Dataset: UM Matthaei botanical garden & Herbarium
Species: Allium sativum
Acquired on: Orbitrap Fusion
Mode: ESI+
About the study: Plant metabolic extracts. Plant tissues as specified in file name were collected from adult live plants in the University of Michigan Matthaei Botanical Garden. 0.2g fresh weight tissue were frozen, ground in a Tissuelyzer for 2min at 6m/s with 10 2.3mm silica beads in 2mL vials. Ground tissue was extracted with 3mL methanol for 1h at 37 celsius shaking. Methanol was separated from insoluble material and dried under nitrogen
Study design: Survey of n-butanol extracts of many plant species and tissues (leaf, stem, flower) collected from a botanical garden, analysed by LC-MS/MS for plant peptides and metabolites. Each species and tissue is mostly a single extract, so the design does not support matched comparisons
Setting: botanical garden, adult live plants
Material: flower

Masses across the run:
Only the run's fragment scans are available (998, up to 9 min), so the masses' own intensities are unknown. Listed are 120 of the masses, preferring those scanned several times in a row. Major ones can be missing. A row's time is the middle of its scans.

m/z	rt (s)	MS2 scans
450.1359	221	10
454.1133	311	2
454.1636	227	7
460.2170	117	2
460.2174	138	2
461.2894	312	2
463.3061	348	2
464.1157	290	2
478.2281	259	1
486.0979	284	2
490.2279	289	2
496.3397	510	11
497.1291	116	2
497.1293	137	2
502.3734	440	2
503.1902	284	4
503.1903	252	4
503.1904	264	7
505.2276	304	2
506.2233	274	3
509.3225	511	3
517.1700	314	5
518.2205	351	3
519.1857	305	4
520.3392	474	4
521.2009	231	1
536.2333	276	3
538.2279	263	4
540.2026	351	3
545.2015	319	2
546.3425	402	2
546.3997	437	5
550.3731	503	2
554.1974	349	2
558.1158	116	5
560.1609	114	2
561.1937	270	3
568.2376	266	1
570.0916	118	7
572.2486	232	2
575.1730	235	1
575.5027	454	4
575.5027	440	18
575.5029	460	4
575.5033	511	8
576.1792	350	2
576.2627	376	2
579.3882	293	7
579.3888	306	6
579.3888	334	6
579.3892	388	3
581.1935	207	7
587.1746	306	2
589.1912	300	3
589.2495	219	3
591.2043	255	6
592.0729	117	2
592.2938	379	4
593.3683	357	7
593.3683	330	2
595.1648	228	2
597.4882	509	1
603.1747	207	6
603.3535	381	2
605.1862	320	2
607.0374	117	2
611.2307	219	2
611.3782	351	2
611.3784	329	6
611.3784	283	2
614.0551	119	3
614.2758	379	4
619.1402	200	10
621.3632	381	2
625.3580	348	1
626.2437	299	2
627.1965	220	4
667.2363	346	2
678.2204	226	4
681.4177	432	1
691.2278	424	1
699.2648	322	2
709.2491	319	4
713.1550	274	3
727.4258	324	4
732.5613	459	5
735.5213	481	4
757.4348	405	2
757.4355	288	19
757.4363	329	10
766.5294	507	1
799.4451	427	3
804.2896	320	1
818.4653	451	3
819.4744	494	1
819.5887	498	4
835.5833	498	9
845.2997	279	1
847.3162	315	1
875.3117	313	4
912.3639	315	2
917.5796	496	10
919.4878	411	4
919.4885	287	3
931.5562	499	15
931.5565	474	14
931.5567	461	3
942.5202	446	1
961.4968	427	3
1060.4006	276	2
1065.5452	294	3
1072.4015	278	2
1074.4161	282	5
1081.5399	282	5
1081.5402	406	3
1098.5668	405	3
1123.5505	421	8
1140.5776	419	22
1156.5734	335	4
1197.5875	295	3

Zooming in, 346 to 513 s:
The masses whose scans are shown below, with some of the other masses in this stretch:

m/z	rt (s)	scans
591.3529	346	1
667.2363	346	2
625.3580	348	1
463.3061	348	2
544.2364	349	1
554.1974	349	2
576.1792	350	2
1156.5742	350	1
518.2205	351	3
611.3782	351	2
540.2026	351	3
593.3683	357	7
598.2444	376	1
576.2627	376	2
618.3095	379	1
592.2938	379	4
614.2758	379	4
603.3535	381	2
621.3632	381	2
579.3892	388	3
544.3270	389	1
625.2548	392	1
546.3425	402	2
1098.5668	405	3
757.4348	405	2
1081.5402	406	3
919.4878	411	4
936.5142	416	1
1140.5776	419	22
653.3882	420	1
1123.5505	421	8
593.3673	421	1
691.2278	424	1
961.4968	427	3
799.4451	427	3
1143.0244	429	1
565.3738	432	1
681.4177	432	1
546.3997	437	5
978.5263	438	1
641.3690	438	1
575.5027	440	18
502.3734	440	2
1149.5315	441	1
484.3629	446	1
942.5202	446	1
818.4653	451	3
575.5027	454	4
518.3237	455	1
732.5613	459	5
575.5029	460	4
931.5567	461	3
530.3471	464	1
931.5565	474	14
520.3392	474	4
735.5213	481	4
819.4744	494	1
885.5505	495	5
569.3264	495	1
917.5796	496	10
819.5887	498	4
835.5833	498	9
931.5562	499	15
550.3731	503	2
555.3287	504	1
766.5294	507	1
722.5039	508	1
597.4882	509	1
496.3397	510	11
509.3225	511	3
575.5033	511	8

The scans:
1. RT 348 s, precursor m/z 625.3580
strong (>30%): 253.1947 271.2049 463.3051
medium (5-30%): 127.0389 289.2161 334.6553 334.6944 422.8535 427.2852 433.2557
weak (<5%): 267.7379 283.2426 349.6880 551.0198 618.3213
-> Likely formula C33H52O11 ([M+H]+, ion C33H53O11+).
Fragment ions: 127.0389 = C6H7O3+ | 253.1947 = C19H25+ | 271.2049 = C19H27O+ | 283.2426 = C21H31+ | 289.2161 = C19H29O2+ | 427.2852 = C27H39O4+ | 463.3051 = C27H43O6+

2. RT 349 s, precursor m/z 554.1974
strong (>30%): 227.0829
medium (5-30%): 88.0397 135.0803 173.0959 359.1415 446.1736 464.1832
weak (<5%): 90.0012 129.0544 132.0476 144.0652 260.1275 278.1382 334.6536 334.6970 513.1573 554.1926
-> Small ions: 135.0803 C9H11O+, 88.0397 C3H6NO2+. No formula scored well. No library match.

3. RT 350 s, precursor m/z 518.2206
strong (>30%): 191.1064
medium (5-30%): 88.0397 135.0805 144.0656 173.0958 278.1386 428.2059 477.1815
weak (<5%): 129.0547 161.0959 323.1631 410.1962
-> Formula candidates: C27H36NO7S+ 0.58. If C27H36NO7S+: fragment formulas: 428.2059 C24H30NO6+, 410.1962 C24H28NO5+, 278.1386 C15H20NO4+, 191.1064 C12H15O2+, 173.0958 C12H13O+, 144.0656 C6H10NO3+, 135.0805 C9H11O+, 129.0547 C6H9O3+, 88.0397 C3H6NO2+. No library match.

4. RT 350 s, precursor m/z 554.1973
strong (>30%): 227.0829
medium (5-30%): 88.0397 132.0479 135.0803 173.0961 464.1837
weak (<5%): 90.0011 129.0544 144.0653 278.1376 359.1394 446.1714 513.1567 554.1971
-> Small ions: 135.0803 C9H11O+, 88.0397 C3H6NO2+. No formula scored well. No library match.

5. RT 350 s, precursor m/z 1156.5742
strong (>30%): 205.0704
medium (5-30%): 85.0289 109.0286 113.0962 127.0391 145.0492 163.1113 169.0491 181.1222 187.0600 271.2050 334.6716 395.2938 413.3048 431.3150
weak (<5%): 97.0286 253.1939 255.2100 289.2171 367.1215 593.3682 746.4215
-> Tentative composition C53H90NO26+. This ion alone may not settle the call.
Fragment ions: 85.0289 = C4H5O2+ | 97.0286 = C5H5O2+ | 109.0286 = C6H5O2+ | 113.0962 = C7H13O+ | 127.0391 = C6H7O3+ | 145.0492 = C6H9O4+ | 163.1113 = C11H15O+ | 169.0491 = C8H9O4+ | 181.1222 = C11H17O2+ | 187.0600 = C8H11O5+ | 205.0704 = C8H13O6+ | 255.2100 = C19H27+ | 271.2050 = C19H27O+ | 395.2938 = C27H39O2+ | 413.3048 = C27H41O3+ | 431.3150 = C27H43O4+

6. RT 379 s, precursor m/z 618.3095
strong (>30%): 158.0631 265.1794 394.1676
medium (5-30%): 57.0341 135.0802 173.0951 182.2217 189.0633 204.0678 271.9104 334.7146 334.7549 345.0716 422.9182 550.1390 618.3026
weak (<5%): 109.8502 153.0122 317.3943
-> Small ions: 57.0341 C3H5O+. Formula candidates: C33H48NO8S+ 0.21. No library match.

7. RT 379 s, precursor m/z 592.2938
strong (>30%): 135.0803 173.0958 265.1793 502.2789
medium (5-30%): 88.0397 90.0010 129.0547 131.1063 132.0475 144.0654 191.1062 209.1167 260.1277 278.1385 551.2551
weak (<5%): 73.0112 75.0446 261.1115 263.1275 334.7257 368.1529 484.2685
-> Formula candidates: C31H46NO8S+ 0.55. If C31H46NO8S+: assigned product ions: 502.2789 C28H40NO7+, 484.2685 C28H38NO6+, 368.1529 C18H26NO5S+, 278.1385 C15H20NO4+, 265.1793 C16H25O3+, 263.1275 C15H19O4+, 261.1115 C15H17O4+, 260.1277 C15H18NO3+, 209.1167 C12H17O3+, 191.1062 C12H15O2+, 173.0958 C12H13O+, 144.0654 C6H10NO3+, 135.0803 C9H11O+, 132.0475 C5H10NOS+, 131.1063 C7H15O2+, 129.0547 C6H9O3+, 90.0010 C2H4NOS+, 88.0397 C3H6NO2+, 75.0446 C3H7O2+, 73.0112 C3H5S+. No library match.

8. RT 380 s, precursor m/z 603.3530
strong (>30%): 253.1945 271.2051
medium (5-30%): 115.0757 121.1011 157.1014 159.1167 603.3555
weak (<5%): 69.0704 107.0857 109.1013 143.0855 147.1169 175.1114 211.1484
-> Tentative composition C34H51O9+.
Fragment ions: 107.0857 = C8H11+ | 109.1013 = C8H13+ | 115.0757 = C6H11O2+ | 121.1011 = C9H13+ | 143.0855 = C11H11+ | 147.1169 = C11H15+ | 157.1014 = C12H13+ | 159.1167 = C12H15+ | 253.1945 = C19H25+ | 271.2051 = C19H27O+ | 603.3555 = C34H51O9+ (precursor)

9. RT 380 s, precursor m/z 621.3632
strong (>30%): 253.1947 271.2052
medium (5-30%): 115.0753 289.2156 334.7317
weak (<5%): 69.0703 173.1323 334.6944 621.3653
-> Tentative composition C34H53O10+.
Fragment ions: 115.0753 = C6H11O2+ | 253.1947 = C19H25+ | 271.2052 = C19H27O+ | 289.2156 = C19H29O2+ | 621.3653 = C34H53O10+ (precursor)

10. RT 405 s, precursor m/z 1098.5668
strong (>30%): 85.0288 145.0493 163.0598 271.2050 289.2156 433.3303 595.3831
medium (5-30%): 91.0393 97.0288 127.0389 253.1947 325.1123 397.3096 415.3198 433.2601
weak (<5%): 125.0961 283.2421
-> Likely formula C51H84O24 ([M+NH4]+, ion C51H88NO24+).
Fragment ions: 85.0288 = C4H5O2+ | 91.0393 = C3H7O3+ | 97.0288 = C5H5O2+ | 125.0961 = C8H13O+ | 127.0389 = C6H7O3+ | 145.0493 = C6H9O4+ | 163.0598 = C6H11O5+ | 253.1947 = C19H25+ | 271.2050 = C19H27O+ | 283.2421 = C21H31+ | 289.2156 = C19H29O2+ | 325.1123 = C12H21O10+ | 397.3096 = C27H41O2+ | 415.3198 = C27H43O3+ | 433.2601 = C25H37O6+ | 433.3303 = C27H45O4+

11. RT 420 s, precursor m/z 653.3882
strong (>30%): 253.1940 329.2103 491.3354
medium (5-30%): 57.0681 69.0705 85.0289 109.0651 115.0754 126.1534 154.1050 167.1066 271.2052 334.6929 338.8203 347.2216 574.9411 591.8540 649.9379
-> Tentative composition C35H57O11+.
Fragment ions: 69.0705 = C5H9+ | 85.0289 = C4H5O2+ | 109.0651 = C7H9O+ | 115.0754 = C6H11O2+ | 167.1066 = C10H15O2+ | 253.1940 = C19H25+ | 271.2052 = C19H27O+ | 329.2103 = C21H29O3+ | 347.2216 = C21H31O4+ | 491.3354 = C29H47O6+

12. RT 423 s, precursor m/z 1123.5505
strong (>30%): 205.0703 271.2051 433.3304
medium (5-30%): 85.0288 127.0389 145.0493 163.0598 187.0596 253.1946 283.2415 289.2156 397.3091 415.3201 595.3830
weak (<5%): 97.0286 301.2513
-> Likely formula C53H86O25 ([M+H]+, ion C53H87O25+).
Fragment ions: 85.0288 = C4H5O2+ | 97.0286 = C5H5O2+ | 127.0389 = C6H7O3+ | 145.0493 = C6H9O4+ | 163.0598 = C6H11O5+ | 187.0596 = C8H11O5+ | 205.0703 = C8H13O6+ | 253.1946 = C19H25+ | 271.2051 = C19H27O+ | 283.2415 = C21H31+ | 289.2156 = C19H29O2+ | 397.3091 = C27H41O2+ | 415.3201 = C27H43O3+ | 433.3304 = C27H45O4+

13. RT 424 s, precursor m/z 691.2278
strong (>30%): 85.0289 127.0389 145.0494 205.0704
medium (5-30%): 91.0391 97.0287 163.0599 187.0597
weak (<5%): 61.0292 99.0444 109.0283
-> Tentative composition C26H43O21+.
Fragment ions: 85.0289 = C4H5O2+ | 91.0391 = C3H7O3+ | 97.0287 = C5H5O2+ | 109.0283 = C6H5O2+ | 127.0389 = C6H7O3+ | 145.0494 = C6H9O4+ | 163.0599 = C6H11O5+ | 187.0597 = C8H11O5+ | 205.0704 = C8H13O6+

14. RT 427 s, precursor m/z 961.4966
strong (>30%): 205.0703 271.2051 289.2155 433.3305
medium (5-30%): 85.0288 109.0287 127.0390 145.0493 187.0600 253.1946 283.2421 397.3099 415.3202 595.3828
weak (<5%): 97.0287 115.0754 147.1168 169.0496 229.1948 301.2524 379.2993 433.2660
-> Tentative composition C47H77O20+.
Fragment ions: 85.0288 = C4H5O2+ | 97.0287 = C5H5O2+ | 109.0287 = C6H5O2+ | 127.0390 = C6H7O3+ | 145.0493 = C6H9O4+ | 169.0496 = C8H9O4+ | 187.0600 = C8H11O5+ | 205.0703 = C8H13O6+ | 253.1946 = C19H25+ | 271.2051 = C19H27O+ | 283.2421 = C21H31+ | 289.2155 = C19H29O2+ | 397.3099 = C27H41O2+ | 415.3202 = C27H43O3+ | 433.3305 = C27H45O4+ | 595.3828 = C33H55O9+

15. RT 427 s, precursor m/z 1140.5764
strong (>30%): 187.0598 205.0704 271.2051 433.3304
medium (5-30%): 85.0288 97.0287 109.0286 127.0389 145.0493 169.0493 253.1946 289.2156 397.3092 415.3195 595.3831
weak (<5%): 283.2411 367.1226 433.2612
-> Elutes with scan 12, and the two masses fit one molecule, C53H86O25, as [M+H]+ there and [M+NH4]+ here. So this ion is probably C53H90NO25+.
Fragment ions: 85.0288 = C4H5O2+ | 97.0287 = C5H5O2+ | 109.0286 = C6H5O2+ | 127.0389 = C6H7O3+ | 145.0493 = C6H9O4+ | 169.0493 = C8H9O4+ | 187.0598 = C8H11O5+ | 205.0704 = C8H13O6+ | 253.1946 = C19H25+ | 271.2051 = C19H27O+ | 289.2156 = C19H29O2+ | 397.3092 = C27H41O2+ | 415.3195 = C27H43O3+ | 433.3304 = C27H45O4+

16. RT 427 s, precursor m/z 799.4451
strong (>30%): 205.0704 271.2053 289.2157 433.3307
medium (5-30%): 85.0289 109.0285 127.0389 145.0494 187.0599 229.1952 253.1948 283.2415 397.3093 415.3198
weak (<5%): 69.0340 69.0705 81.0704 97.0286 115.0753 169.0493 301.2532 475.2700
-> Likely formula C41H66O15 ([M+H]+, ion C41H67O15+). Class: Steroids and steroid derivatives.
Fragment ions: 69.0340 = C4H5O+ | 69.0705 = C5H9+ | 81.0704 = C6H9+ | 85.0289 = C4H5O2+ | 97.0286 = C5H5O2+ | 109.0285 = C6H5O2+ | 115.0753 = C6H11O2+ | 127.0389 = C6H7O3+ | 145.0494 = C6H9O4+ | 169.0493 = C8H9O4+ | 187.0599 = C8H11O5+ | 205.0704 = C8H13O6+ | 229.1952 = C17H25+ | 253.1948 = C19H25+ | 271.2053 = C19H27O+ | 283.2415 = C21H31+ | 289.2157 = C19H29O2+ | 301.2532 = C21H33O+ | 397.3093 = C27H41O2+ | 415.3198 = C27H43O3+ | 433.3307 = C27H45O4+ | 475.2700 = C27H39O7+

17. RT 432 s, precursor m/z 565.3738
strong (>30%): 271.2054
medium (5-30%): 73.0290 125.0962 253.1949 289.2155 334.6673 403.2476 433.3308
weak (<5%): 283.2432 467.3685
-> Likely formula C32H52O8 ([M+H]+, ion C32H53O8+).
Fragment ions: 73.0290 = C3H5O2+ | 125.0962 = C8H13O+ | 253.1949 = C19H25+ | 271.2054 = C19H27O+ | 289.2155 = C19H29O2+ | 403.2476 = C24H35O5+ | 433.3308 = C27H45O4+
Possible structures for C32H52O8 [M+H]+ (probability): CC1CCC2(OC1)OC1CC3C4CCC5CC(OC6OCC(O)C(O)C6O)C(O)CC5(C)C4CCC3(C)C1C2C: 5% | CC1CCC2(OC1)OC1CC3C4CCC5CC(O)CC(OC6OCC(O)C(O)C6O)C5(C)C4CCC3(C)C1C2C: 4% | CC1CCC2(OC1)OC1CC3C4CCC5CC(O)C(OC6OCC(O)C(O)C6O)CC5(C)C4CCC3(C)C1C2C: 3% | not listed: 88%

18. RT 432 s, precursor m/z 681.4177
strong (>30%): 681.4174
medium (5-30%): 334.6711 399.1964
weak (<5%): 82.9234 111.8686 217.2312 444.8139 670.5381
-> Tentative composition C32H66KO12+. This ion alone may not settle the call.

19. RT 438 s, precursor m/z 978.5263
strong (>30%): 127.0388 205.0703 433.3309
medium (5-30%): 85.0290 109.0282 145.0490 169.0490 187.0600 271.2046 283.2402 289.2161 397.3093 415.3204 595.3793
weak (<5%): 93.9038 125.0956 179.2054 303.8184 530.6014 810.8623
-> Tentative composition C47H80NO20+.
Fragment ions: 85.0290 = C4H5O2+ | 109.0282 = C6H5O2+ | 125.0956 = C8H13O+ | 127.0388 = C6H7O3+ | 145.0490 = C6H9O4+ | 169.0490 = C8H9O4+ | 187.0600 = C8H11O5+ | 205.0703 = C8H13O6+ | 271.2046 = C19H27O+ | 289.2161 = C19H29O2+ | 397.3093 = C27H41O2+ | 415.3204 = C27H43O3+ | 433.3309 = C27H45O4+

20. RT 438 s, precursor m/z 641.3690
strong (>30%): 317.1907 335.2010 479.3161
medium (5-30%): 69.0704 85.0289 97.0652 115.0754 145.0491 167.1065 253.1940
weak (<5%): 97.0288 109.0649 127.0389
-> Neutral losses: C6H10O5 to 479.3161. Formula candidates: C37H53O9+ 0.66. If right, neutral C37H52O9, [M+H]+. If C37H53O9+: peaks explained: 479.3161 C31H43O4+, 335.2010 C23H27O2+, 317.1907 C23H25O+, 253.1940 C19H25+, 167.1065 C10H15O2+, 145.0491 C6H9O4+, 127.0389 C6H7O3+, 115.0754 C6H11O2+, 97.0652 C6H9O+, 85.0289 C4H5O2+, 69.0704 C5H9+. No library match.

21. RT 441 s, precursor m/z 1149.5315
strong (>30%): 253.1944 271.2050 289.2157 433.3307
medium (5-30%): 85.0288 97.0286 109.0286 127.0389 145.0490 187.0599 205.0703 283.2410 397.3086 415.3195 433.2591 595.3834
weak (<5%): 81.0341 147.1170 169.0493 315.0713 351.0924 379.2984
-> Tentative composition C54H85O26+.
Fragment ions: 85.0288 = C4H5O2+ | 97.0286 = C5H5O2+ | 109.0286 = C6H5O2+ | 127.0389 = C6H7O3+ | 145.0490 = C6H9O4+ | 169.0493 = C8H9O4+ | 187.0599 = C8H11O5+ | 205.0703 = C8H13O6+ | 253.1944 = C19H25+ | 271.2050 = C19H27O+ | 283.2410 = C21H31+ | 289.2157 = C19H29O2+ | 315.0713 = C13H15O9+ | 397.3086 = C27H41O2+ | 415.3195 = C27H43O3+ | 433.2591 = C25H37O6+ | 433.3307 = C27H45O4+

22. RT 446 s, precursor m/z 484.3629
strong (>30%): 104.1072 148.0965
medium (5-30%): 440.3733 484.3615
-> The ion is C27H50NO6+. This ion alone may not settle the call.
Fragment ions: 104.1072 = C5H14NO+ | 148.0965 = C6H14NO3+ | 440.3733 = C26H50NO4+ (CO2 lost) | 484.3615 = C27H50NO6+ (precursor)

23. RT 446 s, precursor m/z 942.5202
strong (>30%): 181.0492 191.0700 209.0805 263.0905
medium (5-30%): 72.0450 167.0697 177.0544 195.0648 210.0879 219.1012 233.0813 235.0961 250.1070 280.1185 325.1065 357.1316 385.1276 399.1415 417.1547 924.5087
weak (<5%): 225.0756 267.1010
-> Neutral losses: H2O to 924.5087. Small ions: 72.0450 C3H6NO+. No formula scored well. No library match.

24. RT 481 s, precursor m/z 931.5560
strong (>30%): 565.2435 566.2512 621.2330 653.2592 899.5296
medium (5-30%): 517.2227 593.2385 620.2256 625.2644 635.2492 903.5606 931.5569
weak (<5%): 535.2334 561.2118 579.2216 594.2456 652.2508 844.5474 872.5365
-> Tentative composition C56H75N4O8+.
Fragment ions: 561.2118 = C33H29N4O5+ | 565.2435 = C33H33N4O5+ | 593.2385 = C34H33N4O6+ | 620.2256 = C37H34NO8+ | 621.2330 = C35H33N4O7+ | 625.2644 = C35H37N4O7+ | 635.2492 = C36H35N4O7+ | 653.2592 = C36H37N4O8+ | 899.5296 = C55H71N4O7+ (CH4O lost) | 903.5606 = C55H75N4O7+ (CO lost) | 931.5569 = C56H75N4O8+ (precursor)
Possible structures for C56H74N4O8 [M+H]+ (probability): C=CC1=C(C)C2=NC1=CC1=NC(=C(CC)C1=CO)C=C1N=C3C(=C1C)C(=O)OC(OC)(C(=O)OC)C3=C1NC(=C2)C(C)C1CCC(=O)OCC=C(C)CCCC(C)CCCC(C)CCCC(C)C: 16% | C=CC1=C(C)C2=NC1=CC1=NC(=C(CC)C1=CO)C=C1N=C(C(C(=O)OC)=C1C)C(C(=O)C(=O)OC)=C1NC(=C2)C(C)C1CCC(=O)OCC=C(C)CCCC(C)CCCC(C)CCCC(C)C: 13% | not listed: 71%

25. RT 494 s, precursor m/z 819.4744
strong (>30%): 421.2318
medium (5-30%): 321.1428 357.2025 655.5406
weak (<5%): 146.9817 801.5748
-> Tentative composition C36H78NaO14P2+.
Fragment ions: 321.1428 = C12H27NaO6P+ | 421.2318 = C18H39NaO7P+

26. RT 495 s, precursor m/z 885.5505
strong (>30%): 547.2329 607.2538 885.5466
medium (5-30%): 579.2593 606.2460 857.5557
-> Tentatively Pheophytin-b, C=Cc1c(C)c2cc3nc(c4c5[nH]c(cc6nc(cc1[nH]2)C(C=O)=C6CC)c(C)c5C(=O)C4C(=O)OC)C(CCC(=O)OCC=C(C)CCCC(C)CCCC(C)CCCC(C)C)C3C or a related isomer (C55H72N4O6, [M+H]+). Class: Tetrapyrroles and derivatives.
Fragment ions: 547.2329 = C33H31N4O4+ | 579.2593 = C34H35N4O5+ | 606.2460 = C35H34N4O6+• | 607.2538 = C35H35N4O6+ | 857.5557 = C54H73N4O5+ (CO lost) | 885.5466 = C55H73N4O6+ (precursor)

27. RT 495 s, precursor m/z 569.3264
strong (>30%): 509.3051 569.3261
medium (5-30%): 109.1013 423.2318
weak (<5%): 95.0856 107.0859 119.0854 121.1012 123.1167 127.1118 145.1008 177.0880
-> Tentative composition C35H46NaO5+. A better scan would help confirm this.
Fragment ions: 109.1013 = C8H13+ | 123.1167 = C9H15+ | 127.1118 = C8H15O+ | 509.3051 = C35H41O3+ | 569.3261 = C35H46NaO5+ (precursor)

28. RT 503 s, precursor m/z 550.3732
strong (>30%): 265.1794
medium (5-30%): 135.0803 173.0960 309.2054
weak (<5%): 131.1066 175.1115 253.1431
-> [M+NH4]+ of C31H48O7; best candidate, uncertain: CCCCOCCOCC(O)COc1ccc(C(C)(C)c2ccc(OCC(O)COCCCC)cc2)cc1. Class: Benzene and substituted derivatives.
Fragment ions: 131.1066 = C7H15O2+ | 135.0803 = C9H11O+ | 173.0960 = C12H13O+ | 265.1794 = C16H25O3+ | 309.2054 = C18H29O4+
Possible structures for C31H48O7 [M+NH4]+ (probability): CCCCOCCOCC(O)COc1ccc(C(C)(C)c2ccc(OCC(O)COCCCC)cc2)cc1: 65% | CC(C)COCCOCC(O)COc1ccc(C(C)(C)c2ccc(OCC(O)COCC(C)C)cc2)cc1 (in silico): 3% | not listed: 32%

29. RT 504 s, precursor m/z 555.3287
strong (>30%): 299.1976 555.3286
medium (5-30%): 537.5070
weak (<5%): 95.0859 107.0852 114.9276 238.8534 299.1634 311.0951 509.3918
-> Elutes with scan 28, and the two masses fit one molecule, C31H48O7, as [M+NH4]+ there and [M+Na]+ here. [M+Na]+ of C31H48O7; best candidate, uncertain: CCCCOCCOCC(O)COc1ccc(C(C)(C)c2ccc(OCC(O)COCCCC)cc2)cc1. Class: Benzene and substituted derivatives. This ion alone may not settle the call.
Fragment ions: 95.0859 = C7H11+ | 299.1634 = C19H23O3+ | 299.1976 = C18H28NaO2+ | 555.3286 = C31H48NaO7+ (precursor)

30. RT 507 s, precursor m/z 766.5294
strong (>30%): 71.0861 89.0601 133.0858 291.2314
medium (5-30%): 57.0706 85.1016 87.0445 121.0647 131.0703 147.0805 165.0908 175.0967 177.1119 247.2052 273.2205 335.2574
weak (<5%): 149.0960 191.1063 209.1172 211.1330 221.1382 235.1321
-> Tentatively CCCCCCCCCc1ccc(OCCOCCOCCOCCOCCOCCOCCOCCOCCOCCOCCOCCO)cc1 or a related isomer (C39H72O13, [M+NH4]+).
Fragment ions: 57.0706 = C4H9+ | 71.0861 = C5H11+ | 85.1016 = C6H13+ | 87.0445 = C4H7O2+ | 89.0601 = C4H9O2+ | 121.0647 = C8H9O+ | 131.0703 = C6H11O3+ | 133.0858 = C6H13O3+ | 147.0805 = C10H11O+ | 165.0908 = C10H13O2+ | 175.0967 = C8H15O4+ | 177.1119 = C8H17O4+ | 191.1063 = C12H15O2+ | 211.1330 = C12H19O3+ | 221.1382 = C10H21O5+ | 247.2052 = C17H27O+ | 273.2205 = C19H29O+ | 291.2314 = C19H31O2+ | 335.2574 = C21H35O3+
Possible structures for C39H72O13 [M+NH4]+ (probability): CCCCCCCCCc1ccc(OCCOCCOCCOCCOCCOCCOCCOCCOCCOCCOCCOCCO)cc1: 33% | CCCCCCC(C)(C)c1ccc(OCCOCCOCCOCCOCCOCCOCCOCCOCCOCCOCCOCCO)cc1: 4% | not listed: 63%

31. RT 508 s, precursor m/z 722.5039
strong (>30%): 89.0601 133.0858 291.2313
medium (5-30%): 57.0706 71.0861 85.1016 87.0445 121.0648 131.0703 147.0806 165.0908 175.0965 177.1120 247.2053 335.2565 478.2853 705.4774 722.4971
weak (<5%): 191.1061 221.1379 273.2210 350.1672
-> Tentatively CCCCCCCCCc1ccc(OCCOCCOCCOCCOCCOCCOCCOCCOCCOCCOCCO)cc1 or a related isomer (C37H68O12, [M+NH4]+).
Fragment ions: 57.0706 = C4H9+ | 71.0861 = C5H11+ | 85.1016 = C6H13+ | 87.0445 = C4H7O2+ | 89.0601 = C4H9O2+ | 121.0648 = C8H9O+ | 131.0703 = C6H11O3+ | 133.0858 = C6H13O3+ | 147.0806 = C10H11O+ | 165.0908 = C10H13O2+ | 175.0965 = C8H15O4+ | 177.1120 = C8H17O4+ | 191.1061 = C12H15O2+ | 221.1379 = C10H21O5+ | 247.2053 = C17H27O+ | 273.2210 = C19H29O+ | 291.2313 = C19H31O2+ | 335.2565 = C21H35O3+ | 705.4774 = C37H69O12+ (NH3 lost) | 722.4971 = C37H72NO12+ (precursor)
Possible structures for C37H68O12 [M+NH4]+ (probability): CCCCCCCCCc1ccc(OCCOCCOCCOCCOCCOCCOCCOCCOCCOCCOCCO)cc1: 37% | CCCCCCC(C)(C)c1ccc(OCCOCCOCCOCCOCCOCCOCCOCCOCCOCCOCCO)cc1: 11% | CCC(C)CCC(CC)c1ccc(OCCOCCOCCOCCOCCOCCOCCOCCOCCOCCOCCO)cc1: 6% | not listed: 46%

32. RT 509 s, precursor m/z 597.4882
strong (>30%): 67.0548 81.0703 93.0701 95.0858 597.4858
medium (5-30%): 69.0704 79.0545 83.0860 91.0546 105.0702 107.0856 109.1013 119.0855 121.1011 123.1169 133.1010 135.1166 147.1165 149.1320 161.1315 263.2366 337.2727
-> Tentative composition C39H65O4+.
Fragment ions: 67.0548 = C5H7+ | 69.0704 = C5H9+ | 79.0545 = C6H7+ | 81.0703 = C6H9+ | 83.0860 = C6H11+ | 91.0546 = C7H7+ | 93.0701 = C7H9+ | 95.0858 = C7H11+ | 105.0702 = C8H9+ | 107.0856 = C8H11+ | 109.1013 = C8H13+ | 119.0855 = C9H11+ | 121.1011 = C9H13+ | 123.1169 = C9H15+ | 133.1010 = C10H13+ | 135.1166 = C10H15+ | 147.1165 = C11H15+ | 149.1320 = C11H17+ | 161.1315 = C12H17+ | 263.2366 = C18H31O+ | 337.2727 = C21H37O3+ | 597.4858 = C39H65O4+ (precursor)

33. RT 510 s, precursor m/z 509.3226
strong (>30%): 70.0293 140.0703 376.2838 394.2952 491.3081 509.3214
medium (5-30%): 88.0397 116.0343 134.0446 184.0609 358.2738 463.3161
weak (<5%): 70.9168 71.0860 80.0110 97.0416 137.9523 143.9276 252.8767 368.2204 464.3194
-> Likely formula C27H44N2O7 ([M+H]+, ion C27H45N2O7+). Class: Carboxylic acids and derivatives.
Fragment ions: 70.0293 = C3H4NO+ | 71.0860 = C5H11+ | 88.0397 = C3H6NO2+ | 116.0343 = C4H6NO3+ | 134.0446 = C4H8NO4+ | 140.0703 = C7H10NO2+ | 184.0609 = C8H10NO4+ | 358.2738 = C23H36NO2+ | 376.2838 = C23H38NO3+ | 394.2952 = C23H40NO4+ | 463.3161 = C26H43N2O5+ (CH2O2 lost) | 509.3214 = C27H45N2O7+ (precursor)

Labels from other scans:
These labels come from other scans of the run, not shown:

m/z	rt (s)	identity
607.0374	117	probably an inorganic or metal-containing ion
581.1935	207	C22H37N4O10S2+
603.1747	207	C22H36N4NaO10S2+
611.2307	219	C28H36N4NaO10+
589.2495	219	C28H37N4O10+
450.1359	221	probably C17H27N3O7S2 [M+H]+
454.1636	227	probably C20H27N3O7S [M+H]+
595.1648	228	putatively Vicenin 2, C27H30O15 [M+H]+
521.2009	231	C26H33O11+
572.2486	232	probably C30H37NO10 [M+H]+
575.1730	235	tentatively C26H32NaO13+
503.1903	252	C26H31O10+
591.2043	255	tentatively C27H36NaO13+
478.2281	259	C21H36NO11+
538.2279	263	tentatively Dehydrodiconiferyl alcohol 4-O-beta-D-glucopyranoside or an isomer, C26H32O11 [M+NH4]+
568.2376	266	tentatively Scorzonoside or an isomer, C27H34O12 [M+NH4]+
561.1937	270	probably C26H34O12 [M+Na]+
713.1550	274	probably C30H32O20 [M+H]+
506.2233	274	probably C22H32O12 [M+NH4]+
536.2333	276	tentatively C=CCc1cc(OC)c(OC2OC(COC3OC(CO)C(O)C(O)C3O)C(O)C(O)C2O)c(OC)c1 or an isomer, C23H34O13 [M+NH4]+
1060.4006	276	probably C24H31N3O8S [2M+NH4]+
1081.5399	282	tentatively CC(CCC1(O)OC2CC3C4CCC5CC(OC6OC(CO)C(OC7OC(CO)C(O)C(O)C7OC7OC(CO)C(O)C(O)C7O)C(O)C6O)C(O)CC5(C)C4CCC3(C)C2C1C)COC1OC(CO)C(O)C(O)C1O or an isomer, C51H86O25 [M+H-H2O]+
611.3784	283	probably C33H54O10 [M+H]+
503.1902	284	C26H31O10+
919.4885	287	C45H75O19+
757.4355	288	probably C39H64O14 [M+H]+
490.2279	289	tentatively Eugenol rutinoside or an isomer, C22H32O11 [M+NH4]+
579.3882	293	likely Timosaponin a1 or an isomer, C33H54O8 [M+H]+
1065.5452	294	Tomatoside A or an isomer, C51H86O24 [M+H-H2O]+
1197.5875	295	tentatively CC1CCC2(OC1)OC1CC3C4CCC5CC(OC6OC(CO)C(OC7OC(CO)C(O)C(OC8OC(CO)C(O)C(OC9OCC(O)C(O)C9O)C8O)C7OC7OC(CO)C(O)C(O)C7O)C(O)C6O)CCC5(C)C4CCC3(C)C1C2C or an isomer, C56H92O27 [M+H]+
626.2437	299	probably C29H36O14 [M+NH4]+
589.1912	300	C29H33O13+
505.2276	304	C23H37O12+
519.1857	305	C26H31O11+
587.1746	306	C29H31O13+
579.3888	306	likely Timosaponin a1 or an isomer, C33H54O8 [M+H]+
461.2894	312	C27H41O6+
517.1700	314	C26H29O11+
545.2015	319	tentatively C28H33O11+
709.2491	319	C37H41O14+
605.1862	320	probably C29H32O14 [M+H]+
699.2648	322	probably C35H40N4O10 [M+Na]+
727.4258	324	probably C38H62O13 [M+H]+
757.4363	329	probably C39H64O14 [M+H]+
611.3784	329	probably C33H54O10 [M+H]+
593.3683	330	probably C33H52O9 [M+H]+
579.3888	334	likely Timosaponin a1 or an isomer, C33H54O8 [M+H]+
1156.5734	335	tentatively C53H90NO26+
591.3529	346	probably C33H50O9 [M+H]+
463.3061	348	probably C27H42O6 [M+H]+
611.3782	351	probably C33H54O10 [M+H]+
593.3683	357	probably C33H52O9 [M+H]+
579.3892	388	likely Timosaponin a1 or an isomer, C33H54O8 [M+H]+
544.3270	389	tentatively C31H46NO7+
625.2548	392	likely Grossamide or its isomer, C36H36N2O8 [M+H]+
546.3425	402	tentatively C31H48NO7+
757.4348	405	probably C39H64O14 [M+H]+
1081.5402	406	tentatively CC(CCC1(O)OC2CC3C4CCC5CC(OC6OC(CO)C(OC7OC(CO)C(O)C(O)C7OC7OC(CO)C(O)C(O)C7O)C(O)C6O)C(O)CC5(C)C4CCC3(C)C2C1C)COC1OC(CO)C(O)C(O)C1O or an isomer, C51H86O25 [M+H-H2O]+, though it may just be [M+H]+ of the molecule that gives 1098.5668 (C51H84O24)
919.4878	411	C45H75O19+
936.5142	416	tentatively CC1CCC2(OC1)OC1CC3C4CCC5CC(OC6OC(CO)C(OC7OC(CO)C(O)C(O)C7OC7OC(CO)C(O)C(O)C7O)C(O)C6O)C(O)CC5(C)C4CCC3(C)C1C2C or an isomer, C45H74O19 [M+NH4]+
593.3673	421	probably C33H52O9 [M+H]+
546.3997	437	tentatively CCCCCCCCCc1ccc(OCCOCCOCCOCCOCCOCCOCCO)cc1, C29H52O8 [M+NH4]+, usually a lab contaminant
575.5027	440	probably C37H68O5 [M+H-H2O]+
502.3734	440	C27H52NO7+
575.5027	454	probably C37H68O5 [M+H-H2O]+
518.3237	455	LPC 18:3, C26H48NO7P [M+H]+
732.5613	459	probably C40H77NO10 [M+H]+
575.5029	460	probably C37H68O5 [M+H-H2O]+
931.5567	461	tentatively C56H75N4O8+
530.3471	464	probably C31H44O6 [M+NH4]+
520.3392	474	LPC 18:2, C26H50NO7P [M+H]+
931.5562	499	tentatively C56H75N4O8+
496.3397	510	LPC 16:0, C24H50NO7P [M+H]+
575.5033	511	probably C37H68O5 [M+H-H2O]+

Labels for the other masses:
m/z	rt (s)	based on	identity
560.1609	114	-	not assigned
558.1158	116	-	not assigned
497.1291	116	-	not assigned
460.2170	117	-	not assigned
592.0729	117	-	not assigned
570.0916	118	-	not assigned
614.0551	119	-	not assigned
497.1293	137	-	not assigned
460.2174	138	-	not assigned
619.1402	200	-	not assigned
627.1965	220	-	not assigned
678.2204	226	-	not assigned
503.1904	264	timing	probably [M+H-H2O]+ of the molecule that gives 538.2279 (C26H32O11)
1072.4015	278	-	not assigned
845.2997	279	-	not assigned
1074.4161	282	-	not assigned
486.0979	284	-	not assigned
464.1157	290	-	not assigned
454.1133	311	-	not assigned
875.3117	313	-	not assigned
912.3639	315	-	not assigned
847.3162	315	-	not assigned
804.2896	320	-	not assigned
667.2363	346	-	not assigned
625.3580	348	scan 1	probably C33H52O11 [M+H]+
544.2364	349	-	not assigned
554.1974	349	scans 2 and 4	not assigned
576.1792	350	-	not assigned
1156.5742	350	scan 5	tentatively C53H90NO26+
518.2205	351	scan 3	not assigned
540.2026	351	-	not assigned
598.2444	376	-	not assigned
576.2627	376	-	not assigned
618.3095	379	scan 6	not assigned
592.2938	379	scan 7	not assigned
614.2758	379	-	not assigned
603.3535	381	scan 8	tentatively C34H51O9+
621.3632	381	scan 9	tentatively C34H53O10+
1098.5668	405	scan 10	probably C51H84O24 [M+NH4]+
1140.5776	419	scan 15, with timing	probably [M+NH4]+ of the molecule that gives 1123.5505 (C53H86O25)
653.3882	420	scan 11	tentatively C35H57O11+
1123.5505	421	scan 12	probably C53H86O25 [M+H]+
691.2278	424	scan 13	tentatively C26H43O21+
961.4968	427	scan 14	tentatively C47H77O20+
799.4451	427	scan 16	probably C41H66O15 [M+H]+
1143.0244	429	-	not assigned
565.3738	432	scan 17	probably C32H52O8 [M+H]+
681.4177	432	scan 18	tentatively C32H66KO12+
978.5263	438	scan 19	tentatively C47H80NO20+
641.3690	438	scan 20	not assigned
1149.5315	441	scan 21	tentatively C54H85O26+
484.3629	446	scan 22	probably C27H50NO6+
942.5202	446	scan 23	not assigned
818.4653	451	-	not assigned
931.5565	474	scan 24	tentatively C56H75N4O8+
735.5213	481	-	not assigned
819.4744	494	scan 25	tentatively C36H78NaO14P2+
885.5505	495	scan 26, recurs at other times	tentatively Pheophytin-b or an isomer, C55H72N4O6 [M+H]+ (perhaps background, or a peak's tail)
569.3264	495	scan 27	tentatively C35H46NaO5+
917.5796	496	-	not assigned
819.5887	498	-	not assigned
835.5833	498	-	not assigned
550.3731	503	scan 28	tentatively CCCCOCCOCC(O)COc1ccc(C(C)(C)c2ccc(OCC(O)COCCCC)cc2)cc1, C31H48O7 [M+NH4]+, usually a lab contaminant
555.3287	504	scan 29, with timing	probably [M+Na]+ of the molecule that gives 550.3731 (C31H48O7), usually a lab contaminant
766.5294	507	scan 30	tentatively CCCCCCCCCc1ccc(OCCOCCOCCOCCOCCOCCOCCOCCOCCOCCOCCOCCO)cc1 or an isomer, C39H72O13 [M+NH4]+, usually a lab contaminant
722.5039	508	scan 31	tentatively CCCCCCCCCc1ccc(OCCOCCOCCOCCOCCOCCOCCOCCOCCOCCOCCO)cc1 or an isomer, C37H68O12 [M+NH4]+, usually a lab contaminant
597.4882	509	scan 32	tentatively C39H65O4+
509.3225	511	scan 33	probably C27H44N2O7 [M+H]+

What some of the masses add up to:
- At 263 s, 2 masses probably come from one molecule, tentatively Dehydrodiconiferyl alcohol 4-O-beta-D-glucopyranoside or an isomer (C26H32O11): 538.2279 [M+NH4]+ and 503.1904 [M+H-H2O]+.
- At 421 s, 2 masses probably come from one molecule, C53H86O25: 1123.5505 [M+H]+ and 1140.5776 [M+NH4]+.
- At 503 s, 2 masses probably come from one molecule, tentatively CCCCOCCOCC(O)COc1ccc(C(C)(C)c2ccc(OCC(O)COCCCC)cc2)cc1 (C31H48O7), usually a lab contaminant: 550.3731 [M+NH4]+ and 555.3287 [M+Na]+.